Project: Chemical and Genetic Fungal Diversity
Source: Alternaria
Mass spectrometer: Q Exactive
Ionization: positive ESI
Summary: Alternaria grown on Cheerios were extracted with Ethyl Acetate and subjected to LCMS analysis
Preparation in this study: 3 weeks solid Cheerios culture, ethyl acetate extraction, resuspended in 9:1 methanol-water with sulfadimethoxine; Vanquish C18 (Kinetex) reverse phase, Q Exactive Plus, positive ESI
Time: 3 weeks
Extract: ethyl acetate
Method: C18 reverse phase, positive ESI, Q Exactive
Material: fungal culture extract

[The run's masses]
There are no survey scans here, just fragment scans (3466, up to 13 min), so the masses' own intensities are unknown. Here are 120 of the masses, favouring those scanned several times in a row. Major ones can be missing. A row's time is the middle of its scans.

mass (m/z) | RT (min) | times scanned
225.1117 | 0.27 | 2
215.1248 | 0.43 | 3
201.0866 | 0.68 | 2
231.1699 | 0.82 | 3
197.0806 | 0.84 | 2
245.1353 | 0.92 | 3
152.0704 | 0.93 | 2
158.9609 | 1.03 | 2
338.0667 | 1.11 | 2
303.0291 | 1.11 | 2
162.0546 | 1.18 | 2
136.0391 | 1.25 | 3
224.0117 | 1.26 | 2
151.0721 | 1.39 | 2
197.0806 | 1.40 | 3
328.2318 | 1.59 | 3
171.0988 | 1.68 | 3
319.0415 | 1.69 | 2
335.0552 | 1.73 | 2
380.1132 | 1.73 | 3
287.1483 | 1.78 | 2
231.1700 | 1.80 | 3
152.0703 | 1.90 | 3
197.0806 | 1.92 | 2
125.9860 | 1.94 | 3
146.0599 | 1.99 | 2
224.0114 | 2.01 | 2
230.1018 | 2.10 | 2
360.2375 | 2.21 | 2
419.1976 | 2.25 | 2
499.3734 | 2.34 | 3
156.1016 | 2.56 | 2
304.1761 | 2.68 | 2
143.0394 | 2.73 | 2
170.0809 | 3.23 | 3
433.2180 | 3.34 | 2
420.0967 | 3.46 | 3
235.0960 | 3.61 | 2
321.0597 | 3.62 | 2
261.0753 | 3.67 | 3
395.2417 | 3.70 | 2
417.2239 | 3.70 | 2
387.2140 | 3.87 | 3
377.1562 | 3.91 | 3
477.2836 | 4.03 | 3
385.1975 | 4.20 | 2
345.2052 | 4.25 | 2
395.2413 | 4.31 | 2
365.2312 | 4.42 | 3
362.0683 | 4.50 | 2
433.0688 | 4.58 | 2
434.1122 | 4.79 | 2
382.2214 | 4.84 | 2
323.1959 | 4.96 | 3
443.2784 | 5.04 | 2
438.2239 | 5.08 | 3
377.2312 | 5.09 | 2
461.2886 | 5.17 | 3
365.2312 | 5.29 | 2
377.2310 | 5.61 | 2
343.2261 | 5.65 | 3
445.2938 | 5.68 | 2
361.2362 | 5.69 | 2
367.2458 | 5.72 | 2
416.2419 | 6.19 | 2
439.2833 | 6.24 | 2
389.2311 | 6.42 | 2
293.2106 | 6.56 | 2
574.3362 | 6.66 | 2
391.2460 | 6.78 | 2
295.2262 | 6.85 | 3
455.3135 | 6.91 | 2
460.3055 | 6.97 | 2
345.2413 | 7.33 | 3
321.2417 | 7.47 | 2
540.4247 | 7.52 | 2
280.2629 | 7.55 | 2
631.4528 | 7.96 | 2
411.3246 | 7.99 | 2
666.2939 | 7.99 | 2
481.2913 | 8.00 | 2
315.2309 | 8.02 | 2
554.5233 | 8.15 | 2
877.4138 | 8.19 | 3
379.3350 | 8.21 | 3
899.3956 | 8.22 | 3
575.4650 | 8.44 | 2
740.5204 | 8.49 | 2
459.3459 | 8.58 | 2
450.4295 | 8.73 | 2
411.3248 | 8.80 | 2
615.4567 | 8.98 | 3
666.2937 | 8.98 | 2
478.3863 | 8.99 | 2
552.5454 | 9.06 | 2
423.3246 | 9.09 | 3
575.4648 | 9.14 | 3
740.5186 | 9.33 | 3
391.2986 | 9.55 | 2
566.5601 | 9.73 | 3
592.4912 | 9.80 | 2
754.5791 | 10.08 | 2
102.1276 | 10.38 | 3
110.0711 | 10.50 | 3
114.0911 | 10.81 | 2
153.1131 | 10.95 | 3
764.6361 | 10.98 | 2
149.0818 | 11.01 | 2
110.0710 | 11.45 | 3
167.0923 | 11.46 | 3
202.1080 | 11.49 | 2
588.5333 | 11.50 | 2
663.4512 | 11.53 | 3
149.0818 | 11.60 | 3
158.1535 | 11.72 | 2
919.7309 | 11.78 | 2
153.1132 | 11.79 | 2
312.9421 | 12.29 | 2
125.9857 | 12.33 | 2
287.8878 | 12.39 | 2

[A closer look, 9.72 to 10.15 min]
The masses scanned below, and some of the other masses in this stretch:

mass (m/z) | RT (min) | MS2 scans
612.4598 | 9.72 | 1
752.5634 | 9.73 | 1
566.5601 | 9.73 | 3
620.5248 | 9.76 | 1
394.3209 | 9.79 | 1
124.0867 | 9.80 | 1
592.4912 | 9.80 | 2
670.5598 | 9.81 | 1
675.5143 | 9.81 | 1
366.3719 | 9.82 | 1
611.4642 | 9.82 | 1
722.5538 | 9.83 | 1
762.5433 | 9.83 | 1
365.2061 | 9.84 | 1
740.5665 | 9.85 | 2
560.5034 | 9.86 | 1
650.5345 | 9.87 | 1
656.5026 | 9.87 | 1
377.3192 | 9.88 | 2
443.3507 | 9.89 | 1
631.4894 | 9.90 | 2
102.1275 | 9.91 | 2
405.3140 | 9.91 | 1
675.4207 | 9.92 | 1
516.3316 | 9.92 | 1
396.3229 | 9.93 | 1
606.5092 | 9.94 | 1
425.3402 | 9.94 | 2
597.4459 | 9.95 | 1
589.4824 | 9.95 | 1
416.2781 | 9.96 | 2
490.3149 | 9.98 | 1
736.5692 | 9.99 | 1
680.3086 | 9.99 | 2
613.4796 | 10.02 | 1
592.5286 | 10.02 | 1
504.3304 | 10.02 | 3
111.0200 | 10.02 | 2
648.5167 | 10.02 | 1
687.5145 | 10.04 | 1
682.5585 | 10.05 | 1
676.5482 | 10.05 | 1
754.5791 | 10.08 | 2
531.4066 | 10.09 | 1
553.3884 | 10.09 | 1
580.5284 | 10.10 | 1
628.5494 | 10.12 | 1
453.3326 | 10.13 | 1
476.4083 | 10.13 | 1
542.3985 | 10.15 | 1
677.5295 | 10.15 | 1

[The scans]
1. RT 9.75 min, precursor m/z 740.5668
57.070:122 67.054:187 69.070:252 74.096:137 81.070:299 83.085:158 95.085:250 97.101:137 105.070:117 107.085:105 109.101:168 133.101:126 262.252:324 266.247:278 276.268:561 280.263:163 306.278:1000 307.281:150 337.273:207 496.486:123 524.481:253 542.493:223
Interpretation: Likely the lipid HexCer 36:3;O3 (C42H77NO9, [M+H]+).
Peak assignments: 542.493 = C36H64NO2+ (loss of C6H14O7) | 496.486 = C35H62N+ | 337.273 = C21H37O3+ | 306.278 = C20H36NO+ | 280.263 = C18H34NO+ | 276.268 = C19H34N+ | 266.247 = C17H32NO+ | 262.252 = C18H32N+ | 133.101 = C10H13+ | 109.101 = C8H13+ | 107.085 = C8H11+ | 105.070 = C8H9+ | 97.101 = C7H13+ | 95.085 = C7H11+ | 83.085 = C6H11+ | 81.070 = C6H9+ | 74.096 = C4H12N+ | 69.070 = C5H9+ | 67.054 = C5H7+ | 57.070 = C4H9+

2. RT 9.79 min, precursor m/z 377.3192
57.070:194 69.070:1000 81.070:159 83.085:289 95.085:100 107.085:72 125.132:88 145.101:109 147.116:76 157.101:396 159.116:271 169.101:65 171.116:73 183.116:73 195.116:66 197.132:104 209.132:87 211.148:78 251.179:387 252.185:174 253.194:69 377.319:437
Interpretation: Composition C28H41+; not identified further. Likely class: Steroids and steroid derivatives.
Peak assignments: 377.319 = C28H41+ (precursor) | 253.194 = C19H25+ (loss of C9H16) | 251.179 = C19H23+ (loss of C9H18) | 211.148 = C16H19+ (loss of C12H22) | 209.132 = C16H17+ (loss of C12H24) | 197.132 = C15H17+ (loss of C13H24) | 195.116 = C15H15+ (loss of C13H26) | 183.116 = C14H15+ (loss of C14H26) | 171.116 = C13H15+ | 169.101 = C13H13+ | 159.116 = C12H15+ | 157.101 = C12H13+ | 147.116 = C11H15+ | 145.101 = C11H13+ | 125.132 = C9H17+ | 107.085 = C8H11+ | 95.085 = C7H11+ | 83.085 = C6H11+ | 81.070 = C6H9+ | 69.070 = C5H9+ | 57.070 = C4H9+

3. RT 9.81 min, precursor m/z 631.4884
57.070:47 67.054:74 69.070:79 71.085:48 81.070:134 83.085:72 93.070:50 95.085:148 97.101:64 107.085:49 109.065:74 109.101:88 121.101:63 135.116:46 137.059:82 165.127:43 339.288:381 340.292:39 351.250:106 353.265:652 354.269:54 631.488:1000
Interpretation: Ion C37H68NaO6+, likely [M+Na]+ of C37H68O6; structure open. Another ion of the same compound would help confirm this.
Peak assignments: 631.488 = C37H68NaO6+ (precursor) | 353.265 = C19H38NaO4+ | 351.250 = C19H36NaO4+ | 339.288 = C21H39O3+ | 165.127 = C11H17O+ | 137.059 = C8H9O2+ | 135.116 = C10H15+ | 109.101 = C8H13+ | 109.065 = C7H9O+ | 107.085 = C8H11+ | 97.101 = C7H13+ | 95.085 = C7H11+ | 93.070 = C7H9+ | 83.085 = C6H11+ | 81.070 = C6H9+ | 71.085 = C5H11+ | 69.070 = C5H9+ | 67.054 = C5H7+ | 57.070 = C4H9+

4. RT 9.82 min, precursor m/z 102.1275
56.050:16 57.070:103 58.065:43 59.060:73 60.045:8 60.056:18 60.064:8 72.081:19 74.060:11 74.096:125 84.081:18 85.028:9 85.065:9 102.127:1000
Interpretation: [M+H]+ of C6H15N; best candidate, uncertain: Triethylamine, CCN(CC)CC.
Structure candidates for C6H15N [M+H]+, most likely first: Triethylamine, CCN(CC)CC, p=0.61 | N,N-dimethylbutylamine, CCCCN(C)C, p=0.04 | hexylamine, CCCCCCN, p=0.03 | other, p=0.32
Peak assignments: 102.127 = C6H16N+ (precursor) | 74.096 = C4H12N+ (loss of C2H4) | 72.081 = C4H10N+ (loss of C2H6) | 58.065 = C3H8N+ (loss of C3H8) | 57.070 = C4H9+ (loss of C2H7N)

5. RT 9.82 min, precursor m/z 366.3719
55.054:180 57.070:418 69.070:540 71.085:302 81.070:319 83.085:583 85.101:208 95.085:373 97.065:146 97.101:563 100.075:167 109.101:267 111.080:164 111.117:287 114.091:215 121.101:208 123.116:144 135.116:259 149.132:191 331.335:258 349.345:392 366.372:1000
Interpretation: Ion C24H48NO+, likely [M+H]+ of C24H47NO; structure open.
Peak assignments: 366.372 = C24H48NO+ (precursor) | 349.345 = C24H45O+ (loss of NH3) | 331.335 = C24H43+ (loss of H2O + NH3) | 149.132 = C11H17+ | 135.116 = C10H15+ | 123.116 = C9H15+ | 114.091 = C6H12NO+ | 111.117 = C8H15+ | 111.080 = C7H11O+ | 109.101 = C8H13+ | 100.075 = C5H10NO+ | 97.101 = C7H13+ | 97.065 = C6H9O+ | 95.085 = C7H11+ | 85.101 = C6H13+ | 83.085 = C6H11+ | 81.070 = C6H9+ | 71.085 = C5H11+ | 69.070 = C5H9+ | 57.070 = C4H9+ | 55.054 = C4H7+

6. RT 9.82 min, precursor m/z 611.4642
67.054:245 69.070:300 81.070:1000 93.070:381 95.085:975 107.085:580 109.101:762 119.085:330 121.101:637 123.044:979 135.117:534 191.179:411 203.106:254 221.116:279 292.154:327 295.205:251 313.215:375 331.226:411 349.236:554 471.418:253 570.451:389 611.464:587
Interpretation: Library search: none. Candidate ion formulas, none certain: C39H63O5+, score 0.85. Assuming C39H63O5+: fragments: 471.418 C32H55O2+, 349.236 C21H33O4+, 331.226 C21H31O3+, 313.215 C21H29O2+, 295.205 C21H27O+, 221.116 C13H17O3+, 203.106 C13H15O2+, 191.179 C14H23+, 135.117 C10H15+, 123.044 C7H7O2+, 119.085 C9H11+, 109.101 C8H13+, 107.085 C8H11+, 95.085 C7H11+, 93.070 C7H9+, 81.070 C6H9+, 69.070 C5H9+, 67.054 C5H7+.

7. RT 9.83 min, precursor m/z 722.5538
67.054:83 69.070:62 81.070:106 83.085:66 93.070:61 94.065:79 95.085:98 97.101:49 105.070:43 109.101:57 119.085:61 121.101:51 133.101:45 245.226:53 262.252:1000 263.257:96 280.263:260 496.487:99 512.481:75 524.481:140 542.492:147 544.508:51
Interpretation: Appears at about the same time as scan 1, and together they fit one molecule, C42H77NO9, as [M+H]+ there and [M+H-H2O]+ here. Without that clue: A weak lead: HexCer 36:4;O2, C42H75NO8, [M+H]+.
Peak assignments: 544.508 = C36H66NO2+ (loss of C6H10O6) | 542.492 = C36H64NO2+ (loss of C6H12O6) | 524.481 = C36H62NO+ (loss of C6H14O7) | 512.481 = C35H62NO+ | 496.487 = C35H62N+ | 280.263 = C18H34NO+ | 262.252 = C18H32N+ | 245.226 = C18H29+ | 133.101 = C10H13+ | 119.085 = C9H11+ | 109.101 = C8H13+ | 105.070 = C8H9+ | 97.101 = C7H13+ | 95.085 = C7H11+ | 94.065 = C6H8N+ | 93.070 = C7H9+ | 83.085 = C6H11+ | 81.070 = C6H9+ | 69.070 = C5H9+ | 67.054 = C5H7+

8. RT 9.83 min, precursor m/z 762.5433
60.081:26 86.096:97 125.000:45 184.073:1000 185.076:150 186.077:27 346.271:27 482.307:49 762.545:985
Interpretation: Level 3: PC O-36:7 | C44H76NO7P | [M+H]+. Sum composition; the individual chains are not resolved.
Peak assignments: 762.545 = C44H77NO7P+ (precursor) | 184.073 = C5H15NO4P+ | 125.000 = C2H6O4P+ | 86.096 = C5H12N+

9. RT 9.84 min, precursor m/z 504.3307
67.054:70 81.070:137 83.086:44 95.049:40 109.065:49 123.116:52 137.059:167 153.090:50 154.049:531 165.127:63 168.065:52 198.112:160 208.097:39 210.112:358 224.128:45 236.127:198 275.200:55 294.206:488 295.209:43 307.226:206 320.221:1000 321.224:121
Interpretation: Tentative composition C29H46NO6+.
Peak assignments: 320.221 = C19H30NO3+ (loss of C10H16O3) | 307.226 = C19H31O3+ (loss of C10H15NO3) | 294.206 = C17H28NO3+ | 275.200 = C18H27O2+ | 236.127 = C13H18NO3+ | 224.128 = C12H18NO3+ | 210.112 = C11H16NO3+ | 198.112 = C10H16NO3+ | 168.065 = C8H10NO3+ | 165.127 = C11H17O+ | 154.049 = C7H8NO3+ | 153.090 = C9H13O2+ | 137.059 = C8H9O2+ | 123.116 = C9H15+ | 109.065 = C7H9O+ | 83.086 = C6H11+ | 81.070 = C6H9+ | 67.054 = C5H7+

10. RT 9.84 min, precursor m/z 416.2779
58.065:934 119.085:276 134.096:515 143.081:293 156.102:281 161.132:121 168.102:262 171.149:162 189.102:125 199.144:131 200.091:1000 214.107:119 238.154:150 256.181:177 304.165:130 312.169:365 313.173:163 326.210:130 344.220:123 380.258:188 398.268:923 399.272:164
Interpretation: Ion C25H38NO4+, likely [M+H]+ of C25H37NO4; structure open.
Structure candidates for C25H37NO4 [M+H]+, most likely first: CC1CC(C)C2C(C=CC(C3(C)OC3C)C2C(=O)C2=C(O)C(C(C)C)N(C)C2=O)C1, p=0.27 | other, p=0.73
Peak assignments: 398.268 = C25H36NO3+ (loss of H2O) | 380.258 = C25H34NO2+ (loss of 2 H2O) | 326.210 = C21H28NO2+ (loss of C4H10O2) | 304.165 = C18H24O4+• | 256.181 = C18H24O+• | 214.107 = C10H16NO4+ | 200.091 = C9H14NO4+ | 168.102 = C9H14NO2+ | 161.132 = C12H17+ | 156.102 = C8H14NO2+ | 134.096 = C9H12N+ | 119.085 = C9H11+ | 58.065 = C3H8N+

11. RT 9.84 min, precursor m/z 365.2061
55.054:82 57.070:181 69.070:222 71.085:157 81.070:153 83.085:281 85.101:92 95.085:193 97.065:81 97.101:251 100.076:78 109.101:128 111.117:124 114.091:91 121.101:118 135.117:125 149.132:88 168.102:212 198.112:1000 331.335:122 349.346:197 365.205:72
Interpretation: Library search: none. Candidate ion formulas, none certain: C19H29N2O5+, score 0.49. Fragments with one fitting formula: 168.102 C9H14NO2+, 149.132 C11H17+, 135.117 C10H15+, 114.091 C6H12NO+, 111.117 C8H15+, 109.101 C8H13+, 100.076 C5H10NO+, 97.101 C7H13+, 97.065 C6H9O+, 95.085 C7H11+, 85.101 C6H13+, 83.085 C6H11+, 81.070 C6H9+, 71.085 C5H11+, 69.070 C5H9+, 57.070 C4H9+, 55.054 C4H7+.

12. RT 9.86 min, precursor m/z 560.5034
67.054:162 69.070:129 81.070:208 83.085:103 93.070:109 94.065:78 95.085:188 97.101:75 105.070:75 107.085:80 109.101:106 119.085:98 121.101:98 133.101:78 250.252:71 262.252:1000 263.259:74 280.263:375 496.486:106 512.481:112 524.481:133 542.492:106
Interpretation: Ion C36H66NO3+, likely [M+H]+ of C36H65NO3; structure open.
Peak assignments: 542.492 = C36H64NO2+ (loss of H2O) | 524.481 = C36H62NO+ (loss of 2 H2O) | 512.481 = C35H62NO+ (loss of CH4O2) | 496.486 = C35H62N+ (loss of CH2O2 + H2O) | 280.263 = C18H34NO+ | 262.252 = C18H32N+ | 250.252 = C17H32N+ | 133.101 = C10H13+ | 119.085 = C9H11+ | 109.101 = C8H13+ | 107.085 = C8H11+ | 105.070 = C8H9+ | 97.101 = C7H13+ | 95.085 = C7H11+ | 94.065 = C6H8N+ | 93.070 = C7H9+ | 83.085 = C6H11+ | 81.070 = C6H9+ | 69.070 = C5H9+ | 67.054 = C5H7+

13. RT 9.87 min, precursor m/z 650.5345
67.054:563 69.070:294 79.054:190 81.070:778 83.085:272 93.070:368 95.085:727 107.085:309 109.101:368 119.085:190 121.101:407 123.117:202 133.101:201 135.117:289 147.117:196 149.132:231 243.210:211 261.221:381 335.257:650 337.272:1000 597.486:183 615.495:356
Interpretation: Tentative composition C39H72NO6+.
Peak assignments: 615.495 = C39H67O5+ (loss of H2O + NH3) | 597.486 = C39H65O4+ (loss of 2 H2O + NH3) | 337.272 = C21H37O3+ | 335.257 = C21H35O3+ | 261.221 = C18H29O+ | 243.210 = C18H27+ | 149.132 = C11H17+ | 147.117 = C11H15+ | 135.117 = C10H15+ | 133.101 = C10H13+ | 123.117 = C9H15+ | 119.085 = C9H11+ | 109.101 = C8H13+ | 107.085 = C8H11+ | 95.085 = C7H11+ | 93.070 = C7H9+ | 83.085 = C6H11+ | 81.070 = C6H9+ | 79.054 = C6H7+ | 69.070 = C5H9+ | 67.054 = C5H7+

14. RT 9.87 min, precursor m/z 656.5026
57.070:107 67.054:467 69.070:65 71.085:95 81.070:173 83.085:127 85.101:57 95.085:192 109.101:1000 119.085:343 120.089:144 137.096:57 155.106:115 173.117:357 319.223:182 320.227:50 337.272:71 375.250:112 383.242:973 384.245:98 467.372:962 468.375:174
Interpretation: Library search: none. No confident formula. Fragments with one fitting formula: 173.117 C9H17O3+, 155.106 C9H15O2+, 137.096 C9H13O+, 119.085 C9H11+, 109.101 C8H13+, 95.085 C7H11+, 85.101 C6H13+, 83.085 C6H11+, 81.070 C6H9+, 71.085 C5H11+, 69.070 C5H9+, 67.054 C5H7+, 57.070 C4H9+.

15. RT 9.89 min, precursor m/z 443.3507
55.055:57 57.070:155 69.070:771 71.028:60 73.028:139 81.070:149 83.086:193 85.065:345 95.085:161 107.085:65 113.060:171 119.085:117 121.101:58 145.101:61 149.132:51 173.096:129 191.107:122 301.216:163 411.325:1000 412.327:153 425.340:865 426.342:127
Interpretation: Composition C29H47O3+; not identified further. Likely class: Steroids and steroid derivatives.
Peak assignments: 425.340 = C29H45O2+ (loss of H2O) | 411.325 = C28H43O2+ (loss of CH4O) | 301.216 = C20H29O2+ (loss of C9H18O) | 191.107 = C12H15O2+ | 173.096 = C12H13O+ | 149.132 = C11H17+ | 145.101 = C11H13+ | 119.085 = C9H11+ | 113.060 = C6H9O2+ | 107.085 = C8H11+ | 95.085 = C7H11+ | 85.065 = C5H9O+ | 83.086 = C6H11+ | 81.070 = C6H9+ | 73.028 = C3H5O2+ | 69.070 = C5H9+ | 57.070 = C4H9+ | 55.055 = C4H7+

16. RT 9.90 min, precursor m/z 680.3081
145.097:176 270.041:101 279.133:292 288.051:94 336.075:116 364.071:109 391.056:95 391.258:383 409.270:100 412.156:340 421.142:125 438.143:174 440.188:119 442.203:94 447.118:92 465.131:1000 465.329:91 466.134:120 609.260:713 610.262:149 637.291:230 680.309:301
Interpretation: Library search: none. No confident formula. Fragments with one fitting formula: 145.097 C6H13N2O2+.

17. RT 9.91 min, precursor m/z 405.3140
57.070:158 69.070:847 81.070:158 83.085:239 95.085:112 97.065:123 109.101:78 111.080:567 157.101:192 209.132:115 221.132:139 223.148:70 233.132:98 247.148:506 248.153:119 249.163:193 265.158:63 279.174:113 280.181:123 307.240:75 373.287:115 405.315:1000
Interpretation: Tentative composition C29H41O+. Another ion of the same compound would help confirm this.
Peak assignments: 405.315 = C29H41O+ (precursor) | 373.287 = C28H37+ (loss of CH4O) | 280.181 = C20H24O+• | 279.174 = C20H23O+ (loss of C9H18) | 265.158 = C19H21O+ (loss of C10H20) | 249.163 = C19H21+ (loss of C10H20O) | 247.148 = C19H19+ (loss of C10H22O) | 233.132 = C18H17+ (loss of C11H24O) | 223.148 = C17H19+ (loss of C12H22O) | 221.132 = C17H17+ (loss of C12H24O) | 209.132 = C16H17+ (loss of C13H24O) | 157.101 = C12H13+ | 111.080 = C7H11O+ | 109.101 = C8H13+ | 97.065 = C6H9O+ | 95.085 = C7H11+ | 83.085 = C6H11+ | 81.070 = C6H9+ | 69.070 = C5H9+ | 57.070 = C4H9+

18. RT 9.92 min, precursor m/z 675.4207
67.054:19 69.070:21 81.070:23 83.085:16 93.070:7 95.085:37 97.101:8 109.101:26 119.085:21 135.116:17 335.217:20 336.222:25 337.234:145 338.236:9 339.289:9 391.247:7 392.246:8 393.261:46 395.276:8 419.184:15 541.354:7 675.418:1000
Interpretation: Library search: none. No confident formula. Fragments with one fitting formula: 135.116 C10H15+, 119.085 C9H11+, 109.101 C8H13+, 97.101 C7H13+, 95.085 C7H11+, 93.070 C7H9+, 83.085 C6H11+, 81.070 C6H9+, 69.070 C5H9+, 67.054 C5H7+.

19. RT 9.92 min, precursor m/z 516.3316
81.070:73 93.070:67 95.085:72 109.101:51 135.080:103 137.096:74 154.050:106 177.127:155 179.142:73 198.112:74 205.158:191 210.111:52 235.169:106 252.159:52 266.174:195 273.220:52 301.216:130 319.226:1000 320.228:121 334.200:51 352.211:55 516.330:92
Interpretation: Ion C30H46NO6+, likely [M+H]+ of C30H45NO6; structure open.
Peak assignments: 516.330 = C30H46NO6+ (precursor) | 352.211 = C19H30NO5+ (loss of C11H16O) | 334.200 = C19H28NO4+ (loss of C11H18O2) | 319.226 = C20H31O3+ (loss of C10H15NO3) | 301.216 = C20H29O2+ | 273.220 = C19H29O+ | 266.174 = C15H24NO3+ | 252.159 = C14H22NO3+ | 235.169 = C15H23O2+ | 210.111 = C11H16NO3+ | 205.158 = C14H21O+ | 198.112 = C10H16NO3+ | 179.142 = C12H19O+ | 177.127 = C12H17O+ | 154.050 = C7H8NO3+ | 137.096 = C9H13O+ | 135.080 = C9H11O+ | 109.101 = C8H13+ | 95.085 = C7H11+ | 93.070 = C7H9+ | 81.070 = C6H9+

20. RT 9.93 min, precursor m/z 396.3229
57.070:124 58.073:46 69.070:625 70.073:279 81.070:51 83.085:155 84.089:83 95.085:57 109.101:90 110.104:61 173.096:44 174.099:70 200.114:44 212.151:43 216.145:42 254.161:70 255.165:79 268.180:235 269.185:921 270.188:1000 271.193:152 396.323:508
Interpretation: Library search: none. No confident formula. Fragments with one fitting formula: 109.101 C8H13+, 95.085 C7H11+, 83.085 C6H11+, 81.070 C6H9+, 69.070 C5H9+, 57.070 C4H9+.

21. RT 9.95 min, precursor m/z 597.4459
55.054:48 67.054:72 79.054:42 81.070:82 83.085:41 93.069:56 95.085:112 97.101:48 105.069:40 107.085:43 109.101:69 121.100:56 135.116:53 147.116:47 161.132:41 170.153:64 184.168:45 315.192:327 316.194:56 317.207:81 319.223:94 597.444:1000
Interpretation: Formula C32H55F3N6O ([M+H]+), rings plus double bonds: 7. No structure assigned.
Peak assignments: 597.444 = C32H56F3N6O+ (precursor) | 170.153 = C10H20NO+ | 161.132 = C12H17+ | 147.116 = C11H15+ | 135.116 = C10H15+ | 109.101 = C8H13+ | 107.085 = C8H11+ | 105.069 = C8H9+ | 97.101 = C7H13+ | 95.085 = C7H11+ | 93.069 = C7H9+ | 83.085 = C6H11+ | 81.070 = C6H9+ | 79.054 = C6H7+ | 67.054 = C5H7+ | 55.054 = C4H7+

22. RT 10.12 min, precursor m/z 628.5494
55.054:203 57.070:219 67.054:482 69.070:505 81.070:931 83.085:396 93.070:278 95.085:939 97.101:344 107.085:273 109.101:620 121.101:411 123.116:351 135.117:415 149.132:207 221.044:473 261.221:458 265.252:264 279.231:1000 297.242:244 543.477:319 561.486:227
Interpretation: Ion C37H74NO6+, likely [M+NH4]+ of C37H70O6; structure open.
Peak assignments: 561.486 = C36H65O4+ | 543.477 = C36H63O3+ | 297.242 = C18H33O3+ | 279.231 = C18H31O2+ | 265.252 = C18H33O+ | 261.221 = C18H29O+ | 149.132 = C11H17+ | 135.117 = C10H15+ | 123.116 = C9H15+ | 109.101 = C8H13+ | 107.085 = C8H11+ | 97.101 = C7H13+ | 95.085 = C7H11+ | 93.070 = C7H9+ | 83.085 = C6H11+ | 81.070 = C6H9+ | 69.070 = C5H9+ | 67.054 = C5H7+ | 57.070 = C4H9+ | 55.054 = C4H7+

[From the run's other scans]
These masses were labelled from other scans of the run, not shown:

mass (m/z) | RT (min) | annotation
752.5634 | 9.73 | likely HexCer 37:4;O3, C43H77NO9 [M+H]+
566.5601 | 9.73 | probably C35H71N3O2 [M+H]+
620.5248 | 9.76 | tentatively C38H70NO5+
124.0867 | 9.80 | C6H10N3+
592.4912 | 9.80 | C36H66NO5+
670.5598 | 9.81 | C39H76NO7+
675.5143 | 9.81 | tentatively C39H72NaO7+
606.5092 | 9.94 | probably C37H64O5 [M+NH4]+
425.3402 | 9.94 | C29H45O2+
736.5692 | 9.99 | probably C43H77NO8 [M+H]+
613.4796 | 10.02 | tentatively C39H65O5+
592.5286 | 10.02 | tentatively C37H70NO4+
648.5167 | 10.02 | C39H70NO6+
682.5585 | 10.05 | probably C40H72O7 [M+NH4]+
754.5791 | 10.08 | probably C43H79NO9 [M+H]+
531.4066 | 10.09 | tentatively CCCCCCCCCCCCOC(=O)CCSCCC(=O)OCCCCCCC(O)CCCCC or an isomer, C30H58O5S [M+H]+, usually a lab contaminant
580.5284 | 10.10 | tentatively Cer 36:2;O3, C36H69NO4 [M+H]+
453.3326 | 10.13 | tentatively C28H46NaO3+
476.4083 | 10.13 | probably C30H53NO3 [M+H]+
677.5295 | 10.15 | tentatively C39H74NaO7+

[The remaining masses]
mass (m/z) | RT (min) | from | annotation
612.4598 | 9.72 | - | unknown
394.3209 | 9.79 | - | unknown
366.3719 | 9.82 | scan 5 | probably C24H47NO [M+H]+
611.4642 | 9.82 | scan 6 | unknown
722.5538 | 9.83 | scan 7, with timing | tentatively HexCer 36:4;O2, C42H75NO8 [M+H]+, though it may just be [M+H-H2O]+ of the molecule that gives 740.5665 (likely HexCer 36:3;O3)
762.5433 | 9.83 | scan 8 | PC O-36:7, C44H76NO7P [M+H]+
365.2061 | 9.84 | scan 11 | unknown
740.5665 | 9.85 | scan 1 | likely HexCer 36:3;O3, C42H77NO9 [M+H]+
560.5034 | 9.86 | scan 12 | probably C36H65NO3 [M+H]+
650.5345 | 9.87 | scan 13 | tentatively C39H72NO6+
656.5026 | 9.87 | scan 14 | unknown
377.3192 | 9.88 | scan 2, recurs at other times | C28H41+ (perhaps background, or a peak's tail)
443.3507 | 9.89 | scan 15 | C29H47O3+
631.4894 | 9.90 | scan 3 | probably C37H68O6 [M+Na]+
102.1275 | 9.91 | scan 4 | tentatively Triethylamine, C6H15N [M+H]+, usually a lab contaminant
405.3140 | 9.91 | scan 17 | tentatively C29H41O+
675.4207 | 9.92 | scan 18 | unknown
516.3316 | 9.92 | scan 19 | probably C30H45NO6 [M+H]+
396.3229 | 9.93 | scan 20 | unknown
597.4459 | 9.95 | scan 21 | probably C32H55F3N6O [M+H]+
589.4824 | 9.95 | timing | probably [M+H]+ of the molecule that gives 606.5092 (C37H64O5)
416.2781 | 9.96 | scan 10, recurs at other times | probably C25H37NO4 [M+H]+ (perhaps background, or a peak's tail)
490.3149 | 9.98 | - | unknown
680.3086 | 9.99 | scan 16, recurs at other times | unknown (perhaps background, or a peak's tail)
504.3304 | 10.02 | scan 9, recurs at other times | tentatively C29H46NO6+ (perhaps background, or a peak's tail)
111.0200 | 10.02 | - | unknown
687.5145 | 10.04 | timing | probably [M+Na]+ of the molecule that gives 682.5585 (C40H72O7)
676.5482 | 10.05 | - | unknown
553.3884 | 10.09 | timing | probably [M+Na]+ of the molecule that gives 531.4066 (tentatively CCCCCCCCCCCCOC(=O)CCSCCC(=O)OCCCCCCC(O)CCCCC or an isomer), usually a lab contaminant
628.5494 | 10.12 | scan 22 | probably C37H70O6 [M+NH4]+
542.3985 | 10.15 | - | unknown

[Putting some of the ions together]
- At 9.94 min, 2 masses probably come from one molecule, C37H64O5: 606.5092 [M+NH4]+ and 589.4824 [M+H]+.
- At 10.05 min, 2 masses probably come from one molecule, C40H72O7: 682.5585 [M+NH4]+ and 687.5145 [M+Na]+.
- At 10.09 min, 2 masses probably come from one molecule, tentatively CCCCCCCCCCCCOC(=O)CCSCCC(=O)OCCCCCCC(O)CCCCC or an isomer (C30H58O5S), usually a lab contaminant: 531.4066 [M+H]+ and 553.3884 [M+Na]+.